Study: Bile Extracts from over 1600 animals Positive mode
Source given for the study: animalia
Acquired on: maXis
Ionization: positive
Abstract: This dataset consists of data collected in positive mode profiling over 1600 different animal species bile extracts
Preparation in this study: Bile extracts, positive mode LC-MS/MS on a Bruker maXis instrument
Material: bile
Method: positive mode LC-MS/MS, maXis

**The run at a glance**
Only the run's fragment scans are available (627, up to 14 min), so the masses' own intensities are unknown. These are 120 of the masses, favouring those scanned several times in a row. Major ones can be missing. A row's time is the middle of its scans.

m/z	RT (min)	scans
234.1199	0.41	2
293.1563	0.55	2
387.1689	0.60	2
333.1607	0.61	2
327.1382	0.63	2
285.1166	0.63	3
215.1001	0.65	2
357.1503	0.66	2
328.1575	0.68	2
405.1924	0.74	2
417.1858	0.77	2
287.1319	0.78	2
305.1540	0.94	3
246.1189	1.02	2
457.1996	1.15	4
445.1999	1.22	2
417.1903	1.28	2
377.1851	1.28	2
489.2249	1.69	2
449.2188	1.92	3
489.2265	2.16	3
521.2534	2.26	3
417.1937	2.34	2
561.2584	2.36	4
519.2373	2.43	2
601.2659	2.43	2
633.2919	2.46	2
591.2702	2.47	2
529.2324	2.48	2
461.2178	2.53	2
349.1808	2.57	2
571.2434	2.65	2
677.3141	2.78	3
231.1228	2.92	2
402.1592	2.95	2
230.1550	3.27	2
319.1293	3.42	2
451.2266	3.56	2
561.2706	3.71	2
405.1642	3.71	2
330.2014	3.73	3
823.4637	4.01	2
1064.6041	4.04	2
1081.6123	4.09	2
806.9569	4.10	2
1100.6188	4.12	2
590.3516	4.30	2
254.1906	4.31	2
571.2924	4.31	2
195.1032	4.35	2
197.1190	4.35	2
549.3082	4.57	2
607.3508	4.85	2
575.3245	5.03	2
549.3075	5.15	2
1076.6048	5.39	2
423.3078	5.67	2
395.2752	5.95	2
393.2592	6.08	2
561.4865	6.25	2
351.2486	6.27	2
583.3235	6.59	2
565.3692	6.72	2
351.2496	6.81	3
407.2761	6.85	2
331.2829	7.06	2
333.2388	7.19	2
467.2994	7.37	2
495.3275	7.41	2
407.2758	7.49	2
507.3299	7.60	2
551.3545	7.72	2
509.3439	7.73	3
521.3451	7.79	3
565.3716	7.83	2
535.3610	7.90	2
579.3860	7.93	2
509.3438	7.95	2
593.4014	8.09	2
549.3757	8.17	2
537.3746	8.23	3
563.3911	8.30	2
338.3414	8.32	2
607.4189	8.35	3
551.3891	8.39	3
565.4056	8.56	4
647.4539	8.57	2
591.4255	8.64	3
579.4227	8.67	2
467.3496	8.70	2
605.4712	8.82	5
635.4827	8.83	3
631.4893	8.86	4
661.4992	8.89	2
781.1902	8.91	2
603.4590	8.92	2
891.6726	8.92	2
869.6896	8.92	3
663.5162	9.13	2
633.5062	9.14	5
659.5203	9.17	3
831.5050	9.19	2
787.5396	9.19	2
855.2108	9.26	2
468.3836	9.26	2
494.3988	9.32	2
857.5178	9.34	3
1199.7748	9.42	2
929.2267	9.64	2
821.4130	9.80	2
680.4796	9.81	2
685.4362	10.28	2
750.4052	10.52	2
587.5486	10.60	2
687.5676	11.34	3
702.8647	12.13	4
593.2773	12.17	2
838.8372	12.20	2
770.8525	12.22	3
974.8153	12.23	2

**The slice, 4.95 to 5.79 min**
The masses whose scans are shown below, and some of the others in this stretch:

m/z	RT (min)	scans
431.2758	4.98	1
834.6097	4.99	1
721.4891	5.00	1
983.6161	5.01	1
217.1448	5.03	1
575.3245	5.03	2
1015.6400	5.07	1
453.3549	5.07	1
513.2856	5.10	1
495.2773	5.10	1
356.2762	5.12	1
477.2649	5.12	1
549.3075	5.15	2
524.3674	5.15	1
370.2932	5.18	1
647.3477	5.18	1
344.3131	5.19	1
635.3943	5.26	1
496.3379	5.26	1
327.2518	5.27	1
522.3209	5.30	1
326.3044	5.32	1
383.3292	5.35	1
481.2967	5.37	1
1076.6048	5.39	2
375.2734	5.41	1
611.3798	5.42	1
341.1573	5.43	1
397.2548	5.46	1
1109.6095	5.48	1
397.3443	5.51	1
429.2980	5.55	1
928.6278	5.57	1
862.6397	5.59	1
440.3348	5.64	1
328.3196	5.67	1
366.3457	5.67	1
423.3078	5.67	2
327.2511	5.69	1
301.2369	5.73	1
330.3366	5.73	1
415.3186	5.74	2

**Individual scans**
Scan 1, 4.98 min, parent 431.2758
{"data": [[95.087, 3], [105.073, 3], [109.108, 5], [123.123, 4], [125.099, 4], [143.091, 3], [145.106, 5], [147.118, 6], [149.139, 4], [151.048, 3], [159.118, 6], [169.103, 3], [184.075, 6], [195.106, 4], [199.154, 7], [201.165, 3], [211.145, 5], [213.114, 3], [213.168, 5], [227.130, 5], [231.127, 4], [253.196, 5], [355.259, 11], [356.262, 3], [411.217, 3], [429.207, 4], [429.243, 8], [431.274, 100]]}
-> Low-mass fragments fit 149.139 C5H17N4O+, 143.091 C5H11N4O+. Formula: undetermined. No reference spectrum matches.

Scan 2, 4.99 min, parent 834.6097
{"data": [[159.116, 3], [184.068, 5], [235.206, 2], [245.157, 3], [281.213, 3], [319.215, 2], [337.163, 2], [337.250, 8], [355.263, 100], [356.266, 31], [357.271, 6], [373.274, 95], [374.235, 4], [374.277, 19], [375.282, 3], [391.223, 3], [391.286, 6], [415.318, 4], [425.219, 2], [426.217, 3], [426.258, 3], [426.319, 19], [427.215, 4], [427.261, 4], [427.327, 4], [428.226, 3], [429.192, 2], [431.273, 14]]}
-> Ion formula C48H84NO10+; adduct and structure open. Likely class: Steroids and steroid derivatives.
Annotated peaks:
337.250 = C24H33O+
355.263 = C24H35O2+
373.274 = C24H37O3+
426.319 = C24H44NO5+
431.273 = C33H35+

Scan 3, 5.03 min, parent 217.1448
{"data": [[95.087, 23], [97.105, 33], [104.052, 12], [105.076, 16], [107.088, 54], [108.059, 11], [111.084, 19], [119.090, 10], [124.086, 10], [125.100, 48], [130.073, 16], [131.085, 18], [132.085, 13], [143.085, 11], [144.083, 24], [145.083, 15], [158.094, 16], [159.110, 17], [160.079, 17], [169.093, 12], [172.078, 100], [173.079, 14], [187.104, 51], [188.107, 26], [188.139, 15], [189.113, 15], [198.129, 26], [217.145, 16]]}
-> Ion formula C11H21O4+; adduct and structure open. This scan alone may not settle the call. Some main peaks are unassigned, so the spectrum may be mixed.

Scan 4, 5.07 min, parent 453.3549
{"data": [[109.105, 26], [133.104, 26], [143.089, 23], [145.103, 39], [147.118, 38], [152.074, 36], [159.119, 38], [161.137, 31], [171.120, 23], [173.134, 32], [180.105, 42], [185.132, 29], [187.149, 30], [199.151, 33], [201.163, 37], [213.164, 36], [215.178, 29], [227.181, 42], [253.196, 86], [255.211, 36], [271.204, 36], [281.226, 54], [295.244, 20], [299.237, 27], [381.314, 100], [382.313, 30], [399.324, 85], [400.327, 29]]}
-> Ion formula C27H49O5+; adduct and structure open. This scan alone may not settle the call. Some main peaks are unassigned, so the spectrum may be mixed.

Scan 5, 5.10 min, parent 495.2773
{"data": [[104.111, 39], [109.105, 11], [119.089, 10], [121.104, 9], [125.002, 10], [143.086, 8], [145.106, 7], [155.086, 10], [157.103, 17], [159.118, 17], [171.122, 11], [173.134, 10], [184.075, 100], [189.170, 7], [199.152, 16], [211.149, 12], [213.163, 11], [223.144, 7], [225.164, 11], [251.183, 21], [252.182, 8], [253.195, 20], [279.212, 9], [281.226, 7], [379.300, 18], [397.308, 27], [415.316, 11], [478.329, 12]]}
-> Low-mass fragments fit 155.086 C12H11+, 143.086 C11H11+. Formula: undetermined. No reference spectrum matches.

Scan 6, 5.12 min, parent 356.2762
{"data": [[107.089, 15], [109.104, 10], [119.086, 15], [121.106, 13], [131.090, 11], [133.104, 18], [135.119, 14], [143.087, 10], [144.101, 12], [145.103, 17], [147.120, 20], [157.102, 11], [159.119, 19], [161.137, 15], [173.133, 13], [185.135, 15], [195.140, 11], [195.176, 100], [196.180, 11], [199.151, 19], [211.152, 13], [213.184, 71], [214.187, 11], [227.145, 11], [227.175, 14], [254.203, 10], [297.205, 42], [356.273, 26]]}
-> Probably CAR 13:1, C20H37NO4, as [M+H]+. This scan alone may not settle the call.
Annotated peaks:
119.086 = C9H11+
144.101 = C7H14NO2+
157.102 = C12H13+
173.133 = C13H17+
195.176 = C13H23O+
213.184 = C13H25O2+
297.205 = C17H29O4+ (loss of C3H9N)

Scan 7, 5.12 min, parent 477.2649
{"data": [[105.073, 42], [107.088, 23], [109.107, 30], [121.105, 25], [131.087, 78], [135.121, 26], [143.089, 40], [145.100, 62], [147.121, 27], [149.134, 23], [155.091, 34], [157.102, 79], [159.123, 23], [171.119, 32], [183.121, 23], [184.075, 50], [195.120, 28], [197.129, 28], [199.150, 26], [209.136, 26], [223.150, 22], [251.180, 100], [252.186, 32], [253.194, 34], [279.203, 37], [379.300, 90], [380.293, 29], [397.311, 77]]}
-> Neutral losses: SO3 to 397.311. Formula: undetermined. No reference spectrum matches.

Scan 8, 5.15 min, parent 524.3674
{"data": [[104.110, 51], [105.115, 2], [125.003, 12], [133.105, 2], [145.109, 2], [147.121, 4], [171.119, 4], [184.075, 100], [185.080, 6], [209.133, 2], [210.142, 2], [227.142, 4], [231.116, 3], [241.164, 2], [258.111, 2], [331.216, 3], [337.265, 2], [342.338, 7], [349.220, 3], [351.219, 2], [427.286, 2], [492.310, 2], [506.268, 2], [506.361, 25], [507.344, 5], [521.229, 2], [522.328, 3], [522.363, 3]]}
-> Ion formula C26H55NO7P+; adduct and structure open.
Annotated peaks:
184.075 = C12H10NO+
342.338 = C21H44NO2+
506.361 = C26H53NO6P+ (loss of H2O)
507.344 = C26H52O7P+ (loss of NH3)

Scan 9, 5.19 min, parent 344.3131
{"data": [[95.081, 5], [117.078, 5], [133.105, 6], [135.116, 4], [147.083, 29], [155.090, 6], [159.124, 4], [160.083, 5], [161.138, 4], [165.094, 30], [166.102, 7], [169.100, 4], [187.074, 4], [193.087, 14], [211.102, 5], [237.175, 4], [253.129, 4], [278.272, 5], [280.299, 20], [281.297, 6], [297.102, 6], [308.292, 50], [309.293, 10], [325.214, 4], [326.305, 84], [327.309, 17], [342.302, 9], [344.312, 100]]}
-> Best ion formula, uncertain: C20H42NO3+.
Annotated peaks:
135.116 = C10H15+
280.299 = C19H38N+ (loss of CH2O2 + H2O)
308.292 = C20H38NO+ (loss of 2 H2O)
326.305 = C20H40NO2+ (loss of H2O)
344.312 = C20H42NO3+ (precursor)

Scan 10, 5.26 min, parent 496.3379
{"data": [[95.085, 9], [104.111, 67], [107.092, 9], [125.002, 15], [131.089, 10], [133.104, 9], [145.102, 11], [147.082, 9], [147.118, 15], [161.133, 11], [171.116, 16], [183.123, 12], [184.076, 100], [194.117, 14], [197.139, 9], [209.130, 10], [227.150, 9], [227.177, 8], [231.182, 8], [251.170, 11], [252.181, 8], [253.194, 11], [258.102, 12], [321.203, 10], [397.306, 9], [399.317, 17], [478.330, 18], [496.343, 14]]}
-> Ion formula C24H51NO7P+; adduct and structure open. Likely class: Glycerophospholipids.
Annotated peaks:
95.085 = C7H11+
145.102 = C11H13+
147.118 = C11H15+
161.133 = C12H17+
171.116 = C13H15+
184.076 = C12H10NO+
194.117 = C11H16NO2+
209.130 = C9H22O3P+
227.177 = C17H23+
397.306 = C20H46O5P+ (loss of C4H5NO2)
478.330 = C24H49NO6P+ (loss of H2O)
496.343 = C24H51NO7P+ (precursor)

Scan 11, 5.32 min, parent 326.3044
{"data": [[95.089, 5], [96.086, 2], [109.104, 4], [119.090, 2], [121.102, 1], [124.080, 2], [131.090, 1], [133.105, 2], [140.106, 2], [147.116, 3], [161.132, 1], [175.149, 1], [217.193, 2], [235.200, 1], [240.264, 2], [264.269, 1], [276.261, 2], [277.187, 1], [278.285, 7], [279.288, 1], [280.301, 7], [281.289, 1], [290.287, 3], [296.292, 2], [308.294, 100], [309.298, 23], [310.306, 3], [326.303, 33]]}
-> Ion C20H40NO2+, likely [M+H]+ of C20H39NO2; structure open.
Annotated peaks:
278.285 = C19H36N+ (loss of CH4O2)
280.301 = C19H38N+ (loss of CH2O2)
308.294 = C20H38NO+ (loss of H2O)
326.303 = C20H40NO2+ (precursor)

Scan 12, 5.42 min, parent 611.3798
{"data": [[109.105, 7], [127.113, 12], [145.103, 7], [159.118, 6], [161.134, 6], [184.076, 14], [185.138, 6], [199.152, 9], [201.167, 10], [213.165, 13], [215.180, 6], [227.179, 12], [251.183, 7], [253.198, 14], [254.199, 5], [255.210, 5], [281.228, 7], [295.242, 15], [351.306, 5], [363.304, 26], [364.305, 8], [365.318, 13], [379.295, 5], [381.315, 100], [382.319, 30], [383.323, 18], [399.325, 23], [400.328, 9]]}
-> Best ion formula, uncertain: C33H55O10+. This scan alone may not settle the call.
Annotated peaks:
127.113 = C8H15O+
159.118 = C12H15+
213.165 = C16H21+
215.180 = C16H23+
227.179 = C17H23+
251.183 = C12H27O5+
255.210 = C19H27+
281.228 = C21H29+
295.242 = C22H31+
351.306 = C26H39+
365.318 = C27H41+
381.315 = C27H41O+
399.325 = C27H43O2+

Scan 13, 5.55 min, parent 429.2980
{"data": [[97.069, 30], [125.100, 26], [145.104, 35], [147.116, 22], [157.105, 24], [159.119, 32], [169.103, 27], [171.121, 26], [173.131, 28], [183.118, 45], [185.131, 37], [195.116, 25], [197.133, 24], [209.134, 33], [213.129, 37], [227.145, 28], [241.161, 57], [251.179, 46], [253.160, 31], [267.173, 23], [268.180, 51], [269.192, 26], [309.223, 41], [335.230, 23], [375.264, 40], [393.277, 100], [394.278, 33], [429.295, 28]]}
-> Best ion formula, uncertain: C27H41O4+.

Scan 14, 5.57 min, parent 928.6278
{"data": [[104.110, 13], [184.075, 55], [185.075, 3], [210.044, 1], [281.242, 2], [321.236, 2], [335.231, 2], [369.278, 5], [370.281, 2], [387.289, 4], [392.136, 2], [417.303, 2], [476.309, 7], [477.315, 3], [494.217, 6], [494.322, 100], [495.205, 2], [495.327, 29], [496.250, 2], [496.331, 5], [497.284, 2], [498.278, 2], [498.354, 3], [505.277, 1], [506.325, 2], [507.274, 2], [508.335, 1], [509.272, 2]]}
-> Best ion formula, uncertain: C42H96N3O14P2+. Another ion of the same compound would help confirm this.

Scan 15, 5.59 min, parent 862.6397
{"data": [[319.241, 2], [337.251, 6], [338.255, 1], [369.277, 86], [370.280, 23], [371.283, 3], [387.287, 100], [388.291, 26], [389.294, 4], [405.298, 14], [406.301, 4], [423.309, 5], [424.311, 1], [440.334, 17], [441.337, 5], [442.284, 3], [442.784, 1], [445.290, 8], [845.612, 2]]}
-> Ion formula C50H88NO10+; adduct and structure open. Another ion of the same compound would help confirm this.
Annotated peaks:
337.251 = C24H33O+
369.277 = C25H37O2+
387.287 = C25H39O3+
405.298 = C25H41O4+
423.309 = C25H43O5+

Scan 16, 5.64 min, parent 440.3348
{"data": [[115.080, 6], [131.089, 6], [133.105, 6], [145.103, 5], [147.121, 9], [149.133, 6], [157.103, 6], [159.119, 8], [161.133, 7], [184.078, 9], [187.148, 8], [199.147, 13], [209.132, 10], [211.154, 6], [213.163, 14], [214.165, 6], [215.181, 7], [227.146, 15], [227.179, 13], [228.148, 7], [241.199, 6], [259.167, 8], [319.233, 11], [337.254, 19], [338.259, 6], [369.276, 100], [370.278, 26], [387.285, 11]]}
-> [M+NH4]+ of C25H42O5; probably Cholic Acid, Methyl Ester, COC(=O)CCC(C)C1CCC2C3C(O)CC4CC(O)CCC4(C)C3CC(O)C12C or a near isomer. Likely class: Steroids and steroid derivatives.
Annotated peaks:
149.133 = C11H17+
161.133 = C12H17+
187.148 = C14H19+
199.147 = C15H19+
209.132 = C16H17+
213.163 = C16H21+
227.179 = C17H23+
337.254 = C24H33O+
369.276 = C25H37O2+
Possible structures for C25H42O5 [M+NH4]+ (probability):
Cholic Acid, Methyl Ester, COC(=O)CCC(C)C1CCC2C3C(O)CC4CC(O)CCC4(C)C3CC(O)C12C (0.26)
CC(CC(C)C1CCC2C3C(O)CC4CC(O)CCC4(C)C3CC(O)C12C)C(=O)O (0.06)
COC(=O)CCC(C)C1CC(O)C2C3C(O)CC4CC(O)CCC4(C)C3CCC12C (0.03)
none of these (0.65)

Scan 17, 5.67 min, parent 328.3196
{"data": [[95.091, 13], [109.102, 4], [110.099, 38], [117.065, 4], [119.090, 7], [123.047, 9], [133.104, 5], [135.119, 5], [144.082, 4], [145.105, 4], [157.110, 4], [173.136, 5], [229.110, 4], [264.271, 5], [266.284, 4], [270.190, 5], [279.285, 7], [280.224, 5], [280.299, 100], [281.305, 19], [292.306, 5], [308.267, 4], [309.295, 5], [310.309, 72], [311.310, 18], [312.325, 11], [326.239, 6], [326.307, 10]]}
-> Ion C20H42NO2+, likely [M+H]+ of C20H41NO2; structure open.
Annotated peaks:
109.102 = C8H13+
280.299 = C19H38N+ (loss of CH4O2)
310.309 = C20H40NO+ (loss of H2O)
Possible structures for C20H41NO2 [M+H]+ (probability):
N,N-Dimethylsphingosine, CCCCCCCCCCCCCC=CC(O)C(CO)N(C)C (0.15)
none of these (0.85)

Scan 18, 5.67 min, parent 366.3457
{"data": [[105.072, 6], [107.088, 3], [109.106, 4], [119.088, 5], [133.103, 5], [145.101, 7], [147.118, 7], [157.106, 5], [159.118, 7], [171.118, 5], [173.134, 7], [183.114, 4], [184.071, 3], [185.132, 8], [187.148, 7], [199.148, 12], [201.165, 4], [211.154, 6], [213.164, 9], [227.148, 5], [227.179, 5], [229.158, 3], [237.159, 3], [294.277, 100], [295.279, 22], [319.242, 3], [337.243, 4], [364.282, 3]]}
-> Low-mass fragments fit 145.101 C11H13+. Formula candidates: C22H44N3O+ 0.20. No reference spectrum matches.

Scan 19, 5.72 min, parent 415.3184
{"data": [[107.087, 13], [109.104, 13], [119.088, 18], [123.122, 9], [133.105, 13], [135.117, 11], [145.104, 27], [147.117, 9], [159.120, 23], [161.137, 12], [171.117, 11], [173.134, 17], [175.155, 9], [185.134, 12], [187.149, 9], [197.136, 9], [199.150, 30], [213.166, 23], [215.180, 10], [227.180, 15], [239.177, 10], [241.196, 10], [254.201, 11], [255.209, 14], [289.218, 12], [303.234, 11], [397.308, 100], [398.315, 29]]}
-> Level 2: trihydroxycholestanoic acid | C27H46O5 | [M+H-2H2O]+ | CC(CCCC(C)C1CCC2C3C(O)CC4CC(O)CCC4(C)C3CC(O)C12C)C(=O)O. Compound class: Lipids and lipid-like molecules > Steroids and steroid derivatives.
Annotated peaks:
135.117 = C10H15+
147.117 = C11H15+
171.117 = C13H15+
185.134 = C14H17+
187.149 = C14H19+
215.180 = C16H23+
227.180 = C17H23+
239.177 = C18H23+
241.196 = C18H25+
255.209 = C19H27+
289.218 = C19H29O2+
303.234 = C20H31O2+
397.308 = C27H41O2+ (loss of H2O)

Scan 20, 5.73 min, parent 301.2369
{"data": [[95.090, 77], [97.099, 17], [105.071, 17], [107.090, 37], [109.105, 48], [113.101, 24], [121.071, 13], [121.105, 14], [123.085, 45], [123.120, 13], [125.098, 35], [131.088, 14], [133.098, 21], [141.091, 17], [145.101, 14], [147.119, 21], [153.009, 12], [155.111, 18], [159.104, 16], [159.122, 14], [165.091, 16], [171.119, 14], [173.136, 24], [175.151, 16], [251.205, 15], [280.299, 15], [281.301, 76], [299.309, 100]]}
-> Formula: undetermined. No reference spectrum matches.

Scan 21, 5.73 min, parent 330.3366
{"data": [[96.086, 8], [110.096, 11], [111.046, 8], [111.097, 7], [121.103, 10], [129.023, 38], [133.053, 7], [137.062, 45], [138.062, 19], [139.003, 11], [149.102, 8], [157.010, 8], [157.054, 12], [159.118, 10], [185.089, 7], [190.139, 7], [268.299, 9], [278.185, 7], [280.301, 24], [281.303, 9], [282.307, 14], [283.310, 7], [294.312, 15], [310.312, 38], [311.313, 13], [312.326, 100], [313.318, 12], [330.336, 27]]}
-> Best ion formula, uncertain: C20H44NO2+.

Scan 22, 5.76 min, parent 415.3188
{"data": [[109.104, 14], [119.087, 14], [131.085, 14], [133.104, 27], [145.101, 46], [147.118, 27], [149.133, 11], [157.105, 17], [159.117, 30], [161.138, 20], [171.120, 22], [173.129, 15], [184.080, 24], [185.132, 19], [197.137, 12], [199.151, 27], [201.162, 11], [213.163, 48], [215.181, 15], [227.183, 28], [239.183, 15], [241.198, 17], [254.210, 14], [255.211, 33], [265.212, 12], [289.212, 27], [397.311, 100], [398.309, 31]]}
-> Ion formula C27H43O3+; adduct and structure open. This scan alone may not settle the call.

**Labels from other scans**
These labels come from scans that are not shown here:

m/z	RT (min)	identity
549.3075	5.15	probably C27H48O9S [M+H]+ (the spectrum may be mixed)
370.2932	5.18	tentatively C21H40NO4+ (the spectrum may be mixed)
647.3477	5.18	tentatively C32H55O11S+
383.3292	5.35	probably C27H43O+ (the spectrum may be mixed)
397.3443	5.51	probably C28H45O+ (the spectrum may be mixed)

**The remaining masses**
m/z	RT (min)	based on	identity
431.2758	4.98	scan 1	unknown
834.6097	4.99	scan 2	C48H84NO10+
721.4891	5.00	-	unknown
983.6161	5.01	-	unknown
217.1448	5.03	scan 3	probably C11H21O4+ (the spectrum may be mixed)
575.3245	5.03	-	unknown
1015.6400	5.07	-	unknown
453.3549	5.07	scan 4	probably C27H49O5+ (the spectrum may be mixed)
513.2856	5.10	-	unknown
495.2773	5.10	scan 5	unknown
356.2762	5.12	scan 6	likely CAR 13:1, C20H37NO4 [M+H]+
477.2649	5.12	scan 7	unknown
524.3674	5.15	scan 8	C26H55NO7P+
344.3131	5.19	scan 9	tentatively C20H42NO3+
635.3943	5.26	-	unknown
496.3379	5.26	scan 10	C24H51NO7P+
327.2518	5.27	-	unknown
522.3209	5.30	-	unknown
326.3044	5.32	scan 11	probably C20H39NO2 [M+H]+
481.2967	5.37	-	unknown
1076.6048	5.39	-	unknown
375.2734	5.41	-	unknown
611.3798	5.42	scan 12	tentatively C33H55O10+
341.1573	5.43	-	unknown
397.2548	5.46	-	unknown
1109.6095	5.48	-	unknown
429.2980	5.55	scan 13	tentatively C27H41O4+
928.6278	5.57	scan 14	tentatively C42H96N3O14P2+
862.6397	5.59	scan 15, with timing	probably [2M+NH4]+ of the molecule that gives 440.3348 (likely Cholic Acid, Methyl Ester or an isomer)
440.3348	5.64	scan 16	likely Cholic Acid, Methyl Ester or an isomer, C25H42O5 [M+NH4]+
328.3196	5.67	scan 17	probably C20H41NO2 [M+H]+
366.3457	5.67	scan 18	unknown
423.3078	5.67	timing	probably [M+H]+ of the molecule that gives 440.3348 (likely Cholic Acid, Methyl Ester or an isomer)
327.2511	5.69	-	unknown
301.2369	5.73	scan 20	unknown
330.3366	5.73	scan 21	tentatively C20H44NO2+
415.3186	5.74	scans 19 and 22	putatively trihydroxycholestanoic acid, C27H46O5 [M+H-2H2O]+

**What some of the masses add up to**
- At 5.64 min, 3 masses probably come from one molecule, likely Cholic Acid, Methyl Ester or an isomer (C25H42O5): 440.3348 [M+NH4]+, 423.3078 [M+H]+ and 862.6397 [2M+NH4]+.